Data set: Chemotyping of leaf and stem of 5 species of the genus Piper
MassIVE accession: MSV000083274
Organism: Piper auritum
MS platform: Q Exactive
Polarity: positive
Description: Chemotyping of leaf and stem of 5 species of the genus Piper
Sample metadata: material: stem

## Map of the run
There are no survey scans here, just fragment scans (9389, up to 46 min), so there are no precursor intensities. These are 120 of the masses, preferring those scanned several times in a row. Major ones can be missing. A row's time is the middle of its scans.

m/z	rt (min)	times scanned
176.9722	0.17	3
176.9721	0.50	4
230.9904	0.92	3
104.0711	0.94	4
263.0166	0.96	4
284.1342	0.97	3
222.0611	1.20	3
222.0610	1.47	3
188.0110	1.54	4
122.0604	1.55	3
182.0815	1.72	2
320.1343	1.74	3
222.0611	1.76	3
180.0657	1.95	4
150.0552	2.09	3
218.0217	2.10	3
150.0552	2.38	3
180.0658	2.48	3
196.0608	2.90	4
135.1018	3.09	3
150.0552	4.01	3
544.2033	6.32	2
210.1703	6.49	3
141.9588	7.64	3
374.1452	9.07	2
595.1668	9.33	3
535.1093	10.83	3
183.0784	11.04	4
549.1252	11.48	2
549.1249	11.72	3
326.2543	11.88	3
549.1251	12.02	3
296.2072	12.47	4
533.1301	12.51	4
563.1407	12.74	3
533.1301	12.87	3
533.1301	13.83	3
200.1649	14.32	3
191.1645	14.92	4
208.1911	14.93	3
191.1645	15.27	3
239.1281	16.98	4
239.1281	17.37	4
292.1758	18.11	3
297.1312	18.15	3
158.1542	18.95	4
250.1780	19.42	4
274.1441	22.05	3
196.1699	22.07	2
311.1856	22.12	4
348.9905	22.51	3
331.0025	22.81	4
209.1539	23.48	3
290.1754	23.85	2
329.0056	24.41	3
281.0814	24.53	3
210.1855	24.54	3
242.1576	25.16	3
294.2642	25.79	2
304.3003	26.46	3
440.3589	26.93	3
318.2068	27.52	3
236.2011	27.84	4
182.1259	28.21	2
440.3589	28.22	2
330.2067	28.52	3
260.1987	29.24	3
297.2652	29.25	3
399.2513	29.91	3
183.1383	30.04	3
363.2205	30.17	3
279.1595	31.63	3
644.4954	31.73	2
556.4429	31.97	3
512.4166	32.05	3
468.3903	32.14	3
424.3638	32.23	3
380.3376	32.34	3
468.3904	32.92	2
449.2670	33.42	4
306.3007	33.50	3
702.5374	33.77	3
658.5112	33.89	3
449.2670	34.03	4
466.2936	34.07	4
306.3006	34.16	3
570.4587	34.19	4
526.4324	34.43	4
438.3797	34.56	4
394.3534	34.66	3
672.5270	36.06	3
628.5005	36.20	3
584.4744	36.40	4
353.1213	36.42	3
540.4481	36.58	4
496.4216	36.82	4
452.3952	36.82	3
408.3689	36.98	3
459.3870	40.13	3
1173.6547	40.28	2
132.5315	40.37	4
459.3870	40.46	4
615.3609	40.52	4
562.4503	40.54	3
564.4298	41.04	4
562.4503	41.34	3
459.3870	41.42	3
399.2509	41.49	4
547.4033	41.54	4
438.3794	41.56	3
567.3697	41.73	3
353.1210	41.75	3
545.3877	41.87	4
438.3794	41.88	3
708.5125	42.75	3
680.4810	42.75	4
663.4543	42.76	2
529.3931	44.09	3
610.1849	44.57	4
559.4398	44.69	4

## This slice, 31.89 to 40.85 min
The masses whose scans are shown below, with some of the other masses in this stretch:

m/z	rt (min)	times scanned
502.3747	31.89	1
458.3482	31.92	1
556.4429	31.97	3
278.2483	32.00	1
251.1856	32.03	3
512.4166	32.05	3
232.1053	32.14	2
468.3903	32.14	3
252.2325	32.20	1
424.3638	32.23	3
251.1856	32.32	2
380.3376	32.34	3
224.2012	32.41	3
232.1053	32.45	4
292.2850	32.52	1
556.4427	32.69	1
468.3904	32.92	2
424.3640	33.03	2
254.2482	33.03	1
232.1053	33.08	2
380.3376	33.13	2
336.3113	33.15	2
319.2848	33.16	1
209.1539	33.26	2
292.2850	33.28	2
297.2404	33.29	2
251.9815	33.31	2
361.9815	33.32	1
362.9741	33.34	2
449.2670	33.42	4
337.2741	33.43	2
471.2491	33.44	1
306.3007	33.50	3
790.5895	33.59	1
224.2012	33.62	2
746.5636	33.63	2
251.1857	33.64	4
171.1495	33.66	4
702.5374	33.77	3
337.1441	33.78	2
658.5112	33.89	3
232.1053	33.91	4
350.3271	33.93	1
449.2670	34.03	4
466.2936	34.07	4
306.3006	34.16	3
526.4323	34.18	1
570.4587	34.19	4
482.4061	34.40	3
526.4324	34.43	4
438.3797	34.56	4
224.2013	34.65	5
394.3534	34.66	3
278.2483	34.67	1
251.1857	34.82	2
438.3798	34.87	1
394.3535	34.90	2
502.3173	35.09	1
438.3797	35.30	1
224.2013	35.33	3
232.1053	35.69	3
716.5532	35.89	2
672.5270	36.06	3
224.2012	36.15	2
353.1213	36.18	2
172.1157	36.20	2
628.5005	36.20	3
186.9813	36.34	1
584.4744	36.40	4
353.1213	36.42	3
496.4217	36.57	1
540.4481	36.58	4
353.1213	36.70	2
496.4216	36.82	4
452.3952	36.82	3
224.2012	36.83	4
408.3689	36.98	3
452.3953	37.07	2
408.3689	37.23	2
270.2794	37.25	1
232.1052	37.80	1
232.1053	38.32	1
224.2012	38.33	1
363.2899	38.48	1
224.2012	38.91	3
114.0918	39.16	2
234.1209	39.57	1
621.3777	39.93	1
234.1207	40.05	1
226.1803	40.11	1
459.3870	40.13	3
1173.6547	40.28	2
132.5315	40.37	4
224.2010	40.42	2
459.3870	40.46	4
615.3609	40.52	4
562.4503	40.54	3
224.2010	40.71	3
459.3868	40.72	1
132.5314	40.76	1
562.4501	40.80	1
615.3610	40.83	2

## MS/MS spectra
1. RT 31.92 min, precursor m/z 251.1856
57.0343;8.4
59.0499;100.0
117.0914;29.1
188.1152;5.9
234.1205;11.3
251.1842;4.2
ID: [M+H]+ of C12H26O5; a weak lead is Tetrapropylene glycol, CC(O)COC(C)COC(C)COC(C)CO or something close to it. (p = 0.51). Class: Organooxygen compounds.
Possible structures for C12H26O5 [M+H]+ (probability): Tetrapropylene glycol, CC(O)COC(C)COC(C)COC(C)CO: 47% | CC(O)COCC(C)OC(C)COCC(C)O: 7% | 1-[2-[2-(2-hydroxypropoxy)propoxy]propoxy]propan-2-ol, CC(O)COCC(C)OCC(C)OCC(C)O: 6% | 3-[3-[3-(3-hydroxypropoxy)propoxy]propoxy]propan-1-ol, OCCCOCCCOCCCOCCCO: 4% | something else: 36%

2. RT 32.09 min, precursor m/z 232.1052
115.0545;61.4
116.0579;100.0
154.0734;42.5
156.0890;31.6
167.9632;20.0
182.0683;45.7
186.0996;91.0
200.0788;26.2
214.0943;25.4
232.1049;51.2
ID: Losses from the precursor: H2O to 214.0943, CH4O to 200.0788, CH2O2 to 186.0996. The ion is C14H15O3+. What was isolated is the M+1 isotope of that ion.

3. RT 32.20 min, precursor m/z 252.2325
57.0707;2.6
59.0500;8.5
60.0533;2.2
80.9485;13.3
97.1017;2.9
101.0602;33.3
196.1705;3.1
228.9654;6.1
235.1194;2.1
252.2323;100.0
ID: Best ion formula, uncertain: C16H30NO+. This spectrum alone may not be enough to confirm it.

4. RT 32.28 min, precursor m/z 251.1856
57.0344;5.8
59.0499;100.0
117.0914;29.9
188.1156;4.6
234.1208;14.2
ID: Assigned product ions: 117.0914 C6H13O2+, 59.0499 C3H7O+, 57.0344 C3H5O+. [M+H]+ of C12H26O5; a weak lead is Tetrapropylene glycol, CC(O)COC(C)COC(C)COC(C)CO or something close to it. (p = 0.52).
Possible structures for C12H26O5 [M+H]+ (probability): Tetrapropylene glycol, CC(O)COC(C)COC(C)COC(C)CO: 47% | CC(O)COCC(C)OC(C)COCC(C)O: 7% | 1-[2-[2-(2-hydroxypropoxy)propoxy]propoxy]propan-2-ol, CC(O)COCC(C)OCC(C)OCC(C)O: 6% | 3-[3-[3-(3-hydroxypropoxy)propoxy]propoxy]propan-1-ol, OCCCOCCCOCCCOCCCO: 4% | something else: 36%

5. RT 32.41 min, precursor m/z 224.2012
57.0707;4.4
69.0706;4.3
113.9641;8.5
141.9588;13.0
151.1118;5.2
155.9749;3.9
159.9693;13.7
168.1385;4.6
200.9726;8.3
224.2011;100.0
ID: Losses from the precursor: C4H8 to 168.1385. Assigned ions: 168.1385 C10H18NO+, 151.1118 C10H15O+, 69.0706 C5H9+, 57.0707 C4H9+. The ion is C14H26NO+.

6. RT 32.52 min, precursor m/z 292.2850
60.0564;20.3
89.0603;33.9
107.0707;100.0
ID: Likely formula C16H34O3 ([M+NH4]+, ion C16H38NO3+). (p = 0.88).
Possible structures for C16H34O3 [M+NH4]+ (probability): 2-(2-dodecoxyethoxy)ethanol, CCCCCCCCCCCCOCCOCCO: 49% | something else: 51%

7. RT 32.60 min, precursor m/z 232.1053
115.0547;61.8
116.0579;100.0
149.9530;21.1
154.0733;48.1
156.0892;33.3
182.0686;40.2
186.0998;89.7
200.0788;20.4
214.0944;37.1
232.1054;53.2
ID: Losses from the precursor: H2O to 214.0944, CH4O to 200.0788, CH2O2 to 186.0998. The ion is C14H15O3+. What was isolated is the M+1 isotope of that ion.

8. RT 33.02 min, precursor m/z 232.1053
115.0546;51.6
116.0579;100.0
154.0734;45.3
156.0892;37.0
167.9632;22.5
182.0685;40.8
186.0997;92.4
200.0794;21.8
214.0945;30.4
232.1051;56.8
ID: Losses from the precursor: H2O to 214.0945, CH4O to 200.0794, CH2O2 to 186.0997. The ion is C14H15O3+. What was isolated is the M+1 isotope of that ion.

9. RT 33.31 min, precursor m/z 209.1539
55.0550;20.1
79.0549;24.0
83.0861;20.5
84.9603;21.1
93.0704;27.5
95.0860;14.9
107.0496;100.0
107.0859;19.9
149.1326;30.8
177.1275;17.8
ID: Losses from the precursor: CH4O to 177.1275, C2H4O2 to 149.1326. Assigned ions: 149.1326 C11H17+, 107.0496 C7H7O+. Likely the lipid FA 12:3 methyl ester (C13H20O2, [M+H]+). (p = 0.83)

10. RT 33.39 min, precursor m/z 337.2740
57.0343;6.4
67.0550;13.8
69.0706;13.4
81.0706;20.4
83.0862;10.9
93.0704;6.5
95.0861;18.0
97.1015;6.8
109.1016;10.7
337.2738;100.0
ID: Tentatively the lipid MG 18:2 (C21H38O4, [M+H-H2O]+). (p = 0.70)

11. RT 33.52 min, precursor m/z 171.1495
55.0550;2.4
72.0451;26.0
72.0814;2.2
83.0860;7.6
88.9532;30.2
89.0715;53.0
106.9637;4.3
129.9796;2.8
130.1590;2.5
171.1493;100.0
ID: Assigned product ions: 89.0715 C3H9N2O+, 83.0860 C6H11+, 72.0814 C4H10N+, 72.0451 C3H6NO+, 55.0550 C4H7+. Tentatively 3-Cyclohexyl-1,1-dimethylurea, CN(C)C(=O)NC1CCCCC1 (C9H18N2O, [M+H]+). (p = 0.55).
Possible structures for C9H18N2O [M+H]+ (probability): 3-Cyclohexyl-1,1-dimethylurea, CN(C)C(=O)NC1CCCCC1: 55% | something else: 45%

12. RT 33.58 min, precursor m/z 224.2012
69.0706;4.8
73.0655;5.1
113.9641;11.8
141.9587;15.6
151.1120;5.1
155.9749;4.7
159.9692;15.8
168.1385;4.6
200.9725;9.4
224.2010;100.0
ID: Losses from the precursor: C4H8 to 168.1385. Assigned ions: 151.1120 C10H15O+, 73.0655 C4H9O+, 69.0706 C5H9+. The ion is C14H26NO+.

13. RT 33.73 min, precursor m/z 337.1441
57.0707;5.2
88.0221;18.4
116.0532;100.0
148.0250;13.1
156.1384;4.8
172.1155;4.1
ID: Best ion formula, uncertain: C14H29N2OS3+. (p = 0.50)

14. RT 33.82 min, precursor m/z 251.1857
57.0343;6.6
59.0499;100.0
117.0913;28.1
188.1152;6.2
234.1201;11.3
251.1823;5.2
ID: Assigned ions: 117.0913 C6H13O2+, 59.0499 C3H7O+, 57.0343 C3H5O+. [M+H]+ of C12H26O5; a weak lead is Tetrapropylene glycol, CC(O)COC(C)COC(C)COC(C)CO or something close to it. (p = 0.52).
Possible structures for C12H26O5 [M+H]+ (probability): Tetrapropylene glycol, CC(O)COC(C)COC(C)COC(C)CO: 47% | CC(O)COCC(C)OC(C)COCC(C)O: 7% | 1-[2-[2-(2-hydroxypropoxy)propoxy]propoxy]propan-2-ol, CC(O)COCC(C)OCC(C)OCC(C)O: 6% | 3-[3-[3-(3-hydroxypropoxy)propoxy]propoxy]propan-1-ol, OCCCOCCCOCCCOCCCO: 4% | something else: 36%

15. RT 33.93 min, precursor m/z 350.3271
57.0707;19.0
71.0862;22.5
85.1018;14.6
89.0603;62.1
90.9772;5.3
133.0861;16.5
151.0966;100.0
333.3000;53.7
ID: Losses from the precursor: NH3 to 333.3000. [M+NH4]+ of C19H40O4; a weak lead is 2-[2-(2-tridecoxyethoxy)ethoxy]ethanol, CCCCCCCCCCCCCOCCOCCOCCO or something close to it. (p = 0.51).
Possible structures for C19H40O4 [M+NH4]+ (probability): 2-[2-(2-tridecoxyethoxy)ethoxy]ethanol, CCCCCCCCCCCCCOCCOCCOCCO: 19% | 2-[2-[2-(11-methyldodecoxy)ethoxy]ethoxy]ethanol, CC(C)CCCCCCCCCCOCCOCCOCCO: 5% | something else: 76%

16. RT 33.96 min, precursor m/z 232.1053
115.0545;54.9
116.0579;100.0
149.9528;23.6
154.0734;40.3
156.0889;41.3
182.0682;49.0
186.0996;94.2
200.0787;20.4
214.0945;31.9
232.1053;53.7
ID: Losses from the precursor: H2O to 214.0945, CH4O to 200.0787, CH2O2 to 186.0996. The ion is C14H15O3+. What was isolated is the M+1 isotope of that ion.

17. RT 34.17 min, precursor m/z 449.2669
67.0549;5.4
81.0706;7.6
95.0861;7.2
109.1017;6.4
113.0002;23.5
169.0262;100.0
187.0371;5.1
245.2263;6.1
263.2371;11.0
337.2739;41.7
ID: Likely formula C22H41O7P ([M+H]+, ion C22H42O7P+). (p = 0.86).
Possible structures for C22H41O7P [M+H]+ (probability): CCCCCC=CCC=CCCCCCCCC(=O)OCC(O)COP(=O)(O)OC: 46% | CCCCCC=CCC=CCCCCCCCC(=O)OC(CO)COP(=O)(O)OC (in silico): 6% | something else: 48%

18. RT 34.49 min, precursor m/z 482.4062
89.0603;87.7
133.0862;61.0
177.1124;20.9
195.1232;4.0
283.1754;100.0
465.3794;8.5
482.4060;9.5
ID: Likely formula C25H52O7 ([M+NH4]+, ion C25H56NO7+). (p = 0.88).
Possible structures for C25H52O7 [M+NH4]+ (probability): CCCCCCCCCCCCCOCCOCCOCCOCCOCCOCCO: 16% | CCCCCCCCCCCC(C)OCCOCCOCCOCCOCCOCCO (in silico): 8% | something else: 76%

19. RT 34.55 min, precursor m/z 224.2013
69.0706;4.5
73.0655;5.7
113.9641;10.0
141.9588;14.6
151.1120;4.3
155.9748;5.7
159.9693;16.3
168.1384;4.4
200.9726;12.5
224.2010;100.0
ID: Losses from the precursor: C4H8 to 168.1384. The ion is C14H26NO+.

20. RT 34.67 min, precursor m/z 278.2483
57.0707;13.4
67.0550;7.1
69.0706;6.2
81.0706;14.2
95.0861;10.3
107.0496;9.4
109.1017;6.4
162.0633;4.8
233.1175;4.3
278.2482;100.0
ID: Tentatively the lipid FA 14:3 amide of isobutylamine (C18H31NO, [M+H]+). (p = 0.65)

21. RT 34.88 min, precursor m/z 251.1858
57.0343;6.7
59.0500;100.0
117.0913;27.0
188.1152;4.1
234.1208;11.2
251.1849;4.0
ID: Peaks explained: 117.0913 C6H13O2+, 59.0500 C3H7O+, 57.0343 C3H5O+. [M+H]+ of C12H26O5; a weak lead is Tetrapropylene glycol, CC(O)COC(C)COC(C)COC(C)CO or something close to it. (p = 0.52).
Possible structures for C12H26O5 [M+H]+ (probability): Tetrapropylene glycol, CC(O)COC(C)COC(C)COC(C)CO: 47% | CC(O)COCC(C)OC(C)COCC(C)O: 7% | 1-[2-[2-(2-hydroxypropoxy)propoxy]propoxy]propan-2-ol, CC(O)COCC(C)OCC(C)OCC(C)O: 6% | 3-[3-[3-(3-hydroxypropoxy)propoxy]propoxy]propan-1-ol, OCCCOCCCOCCCOCCCO: 4% | something else: 36%

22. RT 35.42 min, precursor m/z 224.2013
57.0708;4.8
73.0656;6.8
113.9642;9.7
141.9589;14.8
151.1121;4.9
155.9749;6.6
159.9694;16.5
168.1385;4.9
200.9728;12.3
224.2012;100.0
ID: Losses from the precursor: C4H8 to 168.1385. Peaks explained: 168.1385 C10H18NO+, 151.1121 C10H15O+, 73.0656 C4H9O+, 57.0708 C4H9+. The ion is C14H26NO+.

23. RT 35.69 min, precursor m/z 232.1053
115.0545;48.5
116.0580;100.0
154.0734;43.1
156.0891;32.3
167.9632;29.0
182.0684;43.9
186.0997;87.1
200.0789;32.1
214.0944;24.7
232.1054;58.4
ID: Losses from the precursor: H2O to 214.0944, CH4O to 200.0789, CH2O2 to 186.0997. The ion is C14H15O3+. What was isolated is the M+1 isotope of that ion.

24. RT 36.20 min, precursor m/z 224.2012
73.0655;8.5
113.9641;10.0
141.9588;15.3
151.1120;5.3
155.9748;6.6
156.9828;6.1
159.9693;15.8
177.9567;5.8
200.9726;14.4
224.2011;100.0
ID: The ion is C14H26NO+.

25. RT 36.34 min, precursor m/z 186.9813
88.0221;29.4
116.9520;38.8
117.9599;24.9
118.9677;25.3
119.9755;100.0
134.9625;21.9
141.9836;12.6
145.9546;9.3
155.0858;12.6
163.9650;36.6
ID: Likely inorganic or metal-containing ion. (p = 0.80)

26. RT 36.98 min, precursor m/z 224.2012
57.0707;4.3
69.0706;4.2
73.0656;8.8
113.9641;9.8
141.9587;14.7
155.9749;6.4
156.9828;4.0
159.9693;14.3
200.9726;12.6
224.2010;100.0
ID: The ion is C14H26NO+.

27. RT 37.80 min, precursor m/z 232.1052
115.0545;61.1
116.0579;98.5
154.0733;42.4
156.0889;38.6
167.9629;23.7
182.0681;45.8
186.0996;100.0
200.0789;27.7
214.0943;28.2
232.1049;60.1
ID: Losses from the precursor: H2O to 214.0943, CH4O to 200.0789, CH2O2 to 186.0996. The ion is C14H15O3+. What was isolated is the M+1 isotope of that ion.

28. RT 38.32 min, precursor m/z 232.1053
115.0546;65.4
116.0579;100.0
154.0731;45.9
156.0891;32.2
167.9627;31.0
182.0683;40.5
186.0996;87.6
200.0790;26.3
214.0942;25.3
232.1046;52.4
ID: Losses from the precursor: H2O to 214.0942, CH4O to 200.0790, CH2O2 to 186.0996. The ion is C14H15O3+. What was isolated is the M+1 isotope of that ion.

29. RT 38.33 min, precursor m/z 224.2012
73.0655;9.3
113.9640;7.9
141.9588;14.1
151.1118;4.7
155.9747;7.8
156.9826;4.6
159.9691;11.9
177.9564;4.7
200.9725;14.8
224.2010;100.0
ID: The ion is C14H26NO+.

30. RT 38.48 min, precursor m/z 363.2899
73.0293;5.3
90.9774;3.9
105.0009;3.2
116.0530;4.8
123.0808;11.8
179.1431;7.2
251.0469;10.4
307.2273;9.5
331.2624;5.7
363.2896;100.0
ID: Losses from the precursor: CH4O to 331.2624, C4H8 to 307.2273. Best ion formula, uncertain: C23H39O3+. (p = 0.87).
Possible structures for C23H38O3 [M+H]+ (probability): CC1(C)OCC2(CCC3C4(C)CCCC(C)(C)C4CCC3(C)C2C=O)O1: 7% | C=C1CCC2C(OC(C)=O)C(C3(C)CCC(C)CC3CCO)CCC12C: 6% | CCOC(=O)CC(=O)C(C)CCC=C(C)CCC=C(C)CCC=C(C)C: 4% | something else: 83%

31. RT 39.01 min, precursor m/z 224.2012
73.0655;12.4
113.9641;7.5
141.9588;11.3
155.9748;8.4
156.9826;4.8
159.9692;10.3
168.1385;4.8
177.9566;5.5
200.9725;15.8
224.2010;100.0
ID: Losses from the precursor: C4H8 to 168.1385. The ion is C14H26NO+.

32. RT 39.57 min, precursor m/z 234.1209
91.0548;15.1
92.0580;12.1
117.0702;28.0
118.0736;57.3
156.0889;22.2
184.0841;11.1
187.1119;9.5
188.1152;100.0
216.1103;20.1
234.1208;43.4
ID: Losses from the precursor: H2O to 216.1103, CH2O2 to 188.1152. The ion is C14H17O3+. What was isolated is the M+1 isotope of that ion.

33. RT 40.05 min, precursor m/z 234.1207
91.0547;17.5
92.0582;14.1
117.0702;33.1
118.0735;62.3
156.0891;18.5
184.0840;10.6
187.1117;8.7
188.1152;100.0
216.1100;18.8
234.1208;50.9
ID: Losses from the precursor: H2O to 216.1100, CH2O2 to 188.1152. The ion is C14H17O3+. What was isolated is the M+1 isotope of that ion.

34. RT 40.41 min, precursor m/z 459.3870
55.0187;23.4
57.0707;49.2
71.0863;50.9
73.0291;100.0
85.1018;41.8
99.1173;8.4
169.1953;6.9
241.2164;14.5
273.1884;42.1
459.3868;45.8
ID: Low-mass fragments fit 169.1953 C12H25+, 99.1173 C7H15+.

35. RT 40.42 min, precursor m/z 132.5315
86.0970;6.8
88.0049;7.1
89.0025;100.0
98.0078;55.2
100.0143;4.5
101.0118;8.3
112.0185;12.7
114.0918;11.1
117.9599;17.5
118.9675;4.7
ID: No annotation.

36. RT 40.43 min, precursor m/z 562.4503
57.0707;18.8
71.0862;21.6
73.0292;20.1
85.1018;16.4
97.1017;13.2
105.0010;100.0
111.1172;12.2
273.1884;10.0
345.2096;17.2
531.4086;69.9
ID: Losses from the precursor: CH5N to 531.4086. Best ion formula, uncertain: C31H64NO5S+. A better scan would help confirm this. (p = 0.71)

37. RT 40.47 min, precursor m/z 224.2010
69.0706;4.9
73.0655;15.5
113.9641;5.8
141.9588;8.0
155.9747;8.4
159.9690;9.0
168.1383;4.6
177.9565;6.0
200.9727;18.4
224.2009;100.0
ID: Losses from the precursor: C4H8 to 168.1383. The ion is C14H26NO+.

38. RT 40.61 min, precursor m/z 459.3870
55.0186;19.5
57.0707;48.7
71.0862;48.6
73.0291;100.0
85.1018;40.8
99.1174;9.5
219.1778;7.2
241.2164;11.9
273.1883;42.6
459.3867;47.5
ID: Low-mass fragments fit 99.1174 C7H15+.

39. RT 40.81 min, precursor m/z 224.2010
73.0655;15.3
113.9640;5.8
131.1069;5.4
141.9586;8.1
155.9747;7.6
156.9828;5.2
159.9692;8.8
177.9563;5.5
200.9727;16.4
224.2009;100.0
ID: The ion is C14H26NO+.

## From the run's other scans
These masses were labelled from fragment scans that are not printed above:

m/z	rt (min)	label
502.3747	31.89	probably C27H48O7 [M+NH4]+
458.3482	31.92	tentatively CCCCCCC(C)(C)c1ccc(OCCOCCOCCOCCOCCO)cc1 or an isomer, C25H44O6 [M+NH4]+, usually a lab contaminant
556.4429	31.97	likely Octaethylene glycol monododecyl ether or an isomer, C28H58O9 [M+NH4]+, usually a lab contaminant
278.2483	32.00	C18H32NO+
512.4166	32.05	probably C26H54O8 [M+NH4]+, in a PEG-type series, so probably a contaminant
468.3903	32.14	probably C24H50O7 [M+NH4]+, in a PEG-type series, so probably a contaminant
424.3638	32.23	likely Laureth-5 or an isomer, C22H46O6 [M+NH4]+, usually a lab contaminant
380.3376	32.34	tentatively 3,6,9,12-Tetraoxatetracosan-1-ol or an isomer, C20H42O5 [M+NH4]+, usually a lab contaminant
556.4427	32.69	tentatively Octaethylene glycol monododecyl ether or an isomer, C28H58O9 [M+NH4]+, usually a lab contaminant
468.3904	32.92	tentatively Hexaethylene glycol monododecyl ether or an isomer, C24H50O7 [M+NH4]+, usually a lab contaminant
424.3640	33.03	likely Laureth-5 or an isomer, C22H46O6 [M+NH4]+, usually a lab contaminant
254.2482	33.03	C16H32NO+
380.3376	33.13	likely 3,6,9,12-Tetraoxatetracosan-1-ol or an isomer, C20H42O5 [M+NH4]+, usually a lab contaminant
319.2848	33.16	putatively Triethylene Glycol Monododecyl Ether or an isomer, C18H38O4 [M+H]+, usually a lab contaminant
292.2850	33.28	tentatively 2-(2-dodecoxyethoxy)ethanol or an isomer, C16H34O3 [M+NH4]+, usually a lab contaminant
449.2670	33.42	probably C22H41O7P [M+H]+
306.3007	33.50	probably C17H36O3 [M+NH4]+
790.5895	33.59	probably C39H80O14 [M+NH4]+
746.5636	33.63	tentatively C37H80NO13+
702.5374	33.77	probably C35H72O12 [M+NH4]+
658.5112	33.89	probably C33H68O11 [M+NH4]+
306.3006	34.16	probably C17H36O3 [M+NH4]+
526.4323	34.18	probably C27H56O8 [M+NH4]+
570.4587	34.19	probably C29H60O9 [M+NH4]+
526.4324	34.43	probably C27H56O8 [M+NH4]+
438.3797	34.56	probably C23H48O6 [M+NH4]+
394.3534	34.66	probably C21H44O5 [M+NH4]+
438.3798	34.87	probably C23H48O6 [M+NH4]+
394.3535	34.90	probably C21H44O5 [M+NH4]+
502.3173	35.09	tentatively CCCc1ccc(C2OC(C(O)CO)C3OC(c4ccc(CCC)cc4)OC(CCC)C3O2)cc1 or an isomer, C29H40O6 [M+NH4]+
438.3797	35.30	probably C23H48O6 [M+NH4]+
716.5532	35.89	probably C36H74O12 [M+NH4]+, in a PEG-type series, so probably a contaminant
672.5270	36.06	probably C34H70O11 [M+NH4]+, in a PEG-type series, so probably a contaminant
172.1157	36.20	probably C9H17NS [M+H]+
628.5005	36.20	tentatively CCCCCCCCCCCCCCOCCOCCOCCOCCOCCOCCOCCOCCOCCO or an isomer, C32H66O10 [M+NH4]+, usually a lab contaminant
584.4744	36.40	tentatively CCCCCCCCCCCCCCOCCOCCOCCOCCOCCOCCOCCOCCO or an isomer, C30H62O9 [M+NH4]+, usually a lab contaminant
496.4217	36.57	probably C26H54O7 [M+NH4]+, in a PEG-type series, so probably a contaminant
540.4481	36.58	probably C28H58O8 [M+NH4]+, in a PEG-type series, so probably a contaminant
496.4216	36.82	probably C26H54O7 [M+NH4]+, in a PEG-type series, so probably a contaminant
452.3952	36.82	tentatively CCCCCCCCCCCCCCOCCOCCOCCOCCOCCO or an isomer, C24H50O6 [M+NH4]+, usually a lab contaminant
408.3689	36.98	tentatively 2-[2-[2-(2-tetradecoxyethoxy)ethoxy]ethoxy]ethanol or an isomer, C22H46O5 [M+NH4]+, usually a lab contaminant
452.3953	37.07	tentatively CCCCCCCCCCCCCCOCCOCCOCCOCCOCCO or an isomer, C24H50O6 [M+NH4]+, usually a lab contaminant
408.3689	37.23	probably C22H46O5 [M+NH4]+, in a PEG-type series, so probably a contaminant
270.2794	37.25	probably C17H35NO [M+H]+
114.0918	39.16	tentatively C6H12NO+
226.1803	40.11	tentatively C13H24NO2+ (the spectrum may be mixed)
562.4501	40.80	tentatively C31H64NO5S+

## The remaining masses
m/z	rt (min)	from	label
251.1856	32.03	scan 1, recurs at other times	tentatively Tetrapropylene glycol or an isomer, C12H26O5 [M+H]+, usually a lab contaminant (perhaps background, or a peak's tail)
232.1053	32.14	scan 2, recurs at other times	perhaps an isotope peak of C14H15O3+ (perhaps background, or a peak's tail)
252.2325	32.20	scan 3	tentatively C16H30NO+
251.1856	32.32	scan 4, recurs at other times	tentatively Tetrapropylene glycol or an isomer, C12H26O5 [M+H]+, usually a lab contaminant (perhaps background, or a peak's tail)
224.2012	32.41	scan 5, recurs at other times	probably C14H26NO+ (perhaps background, or a peak's tail)
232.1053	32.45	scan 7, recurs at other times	perhaps an isotope peak of C14H15O3+ (perhaps background, or a peak's tail)
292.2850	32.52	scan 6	probably C16H34O3 [M+NH4]+, in a PEG-type series, so probably a contaminant
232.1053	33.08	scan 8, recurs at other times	perhaps an isotope peak of C14H15O3+ (perhaps background, or a peak's tail)
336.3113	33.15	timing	probably [M+NH4]+ of the molecule that gives 319.2848 (putatively Triethylene Glycol Monododecyl Ether or an isomer), usually a lab contaminant
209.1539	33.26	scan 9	likely FA 12:3 methyl ester, C13H20O2 [M+H]+
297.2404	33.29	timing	probably [M+Na]+ of the molecule that gives 292.2850 (tentatively 2-(2-dodecoxyethoxy)ethanol or an isomer), usually a lab contaminant
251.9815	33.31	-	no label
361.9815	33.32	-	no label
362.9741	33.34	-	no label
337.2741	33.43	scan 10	tentatively MG 18:2, C21H38O4 [M+H-H2O]+
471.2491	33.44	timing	probably [M+Na]+ of the molecule that gives 449.2670 (C22H41O7P)
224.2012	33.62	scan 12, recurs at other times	probably C14H26NO+ (perhaps background, or a peak's tail)
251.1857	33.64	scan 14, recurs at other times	tentatively Tetrapropylene glycol or an isomer, C12H26O5 [M+H]+, usually a lab contaminant (perhaps background, or a peak's tail)
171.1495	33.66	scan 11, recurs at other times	tentatively 3-Cyclohexyl-1,1-dimethylurea, C9H18N2O [M+H]+ (perhaps background, or a peak's tail)
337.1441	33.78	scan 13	tentatively C14H29N2OS3+
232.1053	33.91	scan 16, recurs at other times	perhaps an isotope peak of C14H15O3+ (perhaps background, or a peak's tail)
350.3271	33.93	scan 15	tentatively 2-[2-(2-tridecoxyethoxy)ethoxy]ethanol or an isomer, C19H40O4 [M+NH4]+, usually a lab contaminant
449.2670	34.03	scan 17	probably C22H41O7P [M+H]+
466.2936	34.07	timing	probably [M+NH4]+ of the molecule that gives 449.2670 (C22H41O7P)
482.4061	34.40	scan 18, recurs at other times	probably C25H52O7 [M+NH4]+ (perhaps background, or a peak's tail)
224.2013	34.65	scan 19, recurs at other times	probably C14H26NO+ (perhaps background, or a peak's tail)
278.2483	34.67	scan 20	tentatively FA 14:3 amide of isobutylamine, C18H31NO [M+H]+
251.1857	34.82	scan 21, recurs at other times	tentatively Tetrapropylene glycol or an isomer, C12H26O5 [M+H]+, usually a lab contaminant (perhaps background, or a peak's tail)
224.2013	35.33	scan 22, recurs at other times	probably C14H26NO+ (perhaps background, or a peak's tail)
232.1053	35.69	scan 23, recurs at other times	perhaps an isotope peak of C14H15O3+ (perhaps background, or a peak's tail)
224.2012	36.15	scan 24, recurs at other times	probably C14H26NO+ (perhaps background, or a peak's tail)
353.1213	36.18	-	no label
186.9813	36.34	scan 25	probably an inorganic or metal-containing ion
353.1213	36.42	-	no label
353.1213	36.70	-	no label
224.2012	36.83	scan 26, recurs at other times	probably C14H26NO+ (perhaps background, or a peak's tail)
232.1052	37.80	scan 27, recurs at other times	perhaps an isotope peak of C14H15O3+ (perhaps background, or a peak's tail)
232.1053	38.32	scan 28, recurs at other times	perhaps an isotope peak of C14H15O3+ (perhaps background, or a peak's tail)
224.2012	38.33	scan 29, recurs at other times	probably C14H26NO+ (perhaps background, or a peak's tail)
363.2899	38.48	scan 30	tentatively C23H39O3+
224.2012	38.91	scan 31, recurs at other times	probably C14H26NO+ (perhaps background, or a peak's tail)
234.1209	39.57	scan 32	perhaps an isotope peak of C14H17O3+
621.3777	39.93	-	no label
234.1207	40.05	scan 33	perhaps an isotope peak of C14H17O3+
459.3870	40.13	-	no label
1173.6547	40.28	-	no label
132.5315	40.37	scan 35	no label
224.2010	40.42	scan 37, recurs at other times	probably C14H26NO+ (perhaps background, or a peak's tail)
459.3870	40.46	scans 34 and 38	no label
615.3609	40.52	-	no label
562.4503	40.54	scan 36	tentatively C31H64NO5S+
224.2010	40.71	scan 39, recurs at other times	probably C14H26NO+ (perhaps background, or a peak's tail)
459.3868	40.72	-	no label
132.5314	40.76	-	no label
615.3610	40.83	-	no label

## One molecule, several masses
- At 33.16 min, 2 masses probably come from one molecule, putatively Triethylene Glycol Monododecyl Ether or an isomer (C18H38O4), usually a lab contaminant: 319.2848 [M+H]+ and 336.3113 [M+NH4]+.
- At 33.28 min, 2 masses probably come from one molecule, tentatively 2-(2-dodecoxyethoxy)ethanol or an isomer (C16H34O3), usually a lab contaminant: 292.2850 [M+NH4]+ and 297.2404 [M+Na]+.
- At 33.42 min, 2 masses probably come from one molecule, C22H41O7P: 449.2670 [M+H]+ and 471.2491 [M+Na]+.
- At 34.03 min, 2 masses probably come from one molecule, C22H41O7P: 449.2670 [M+H]+ and 466.2936 [M+NH4]+.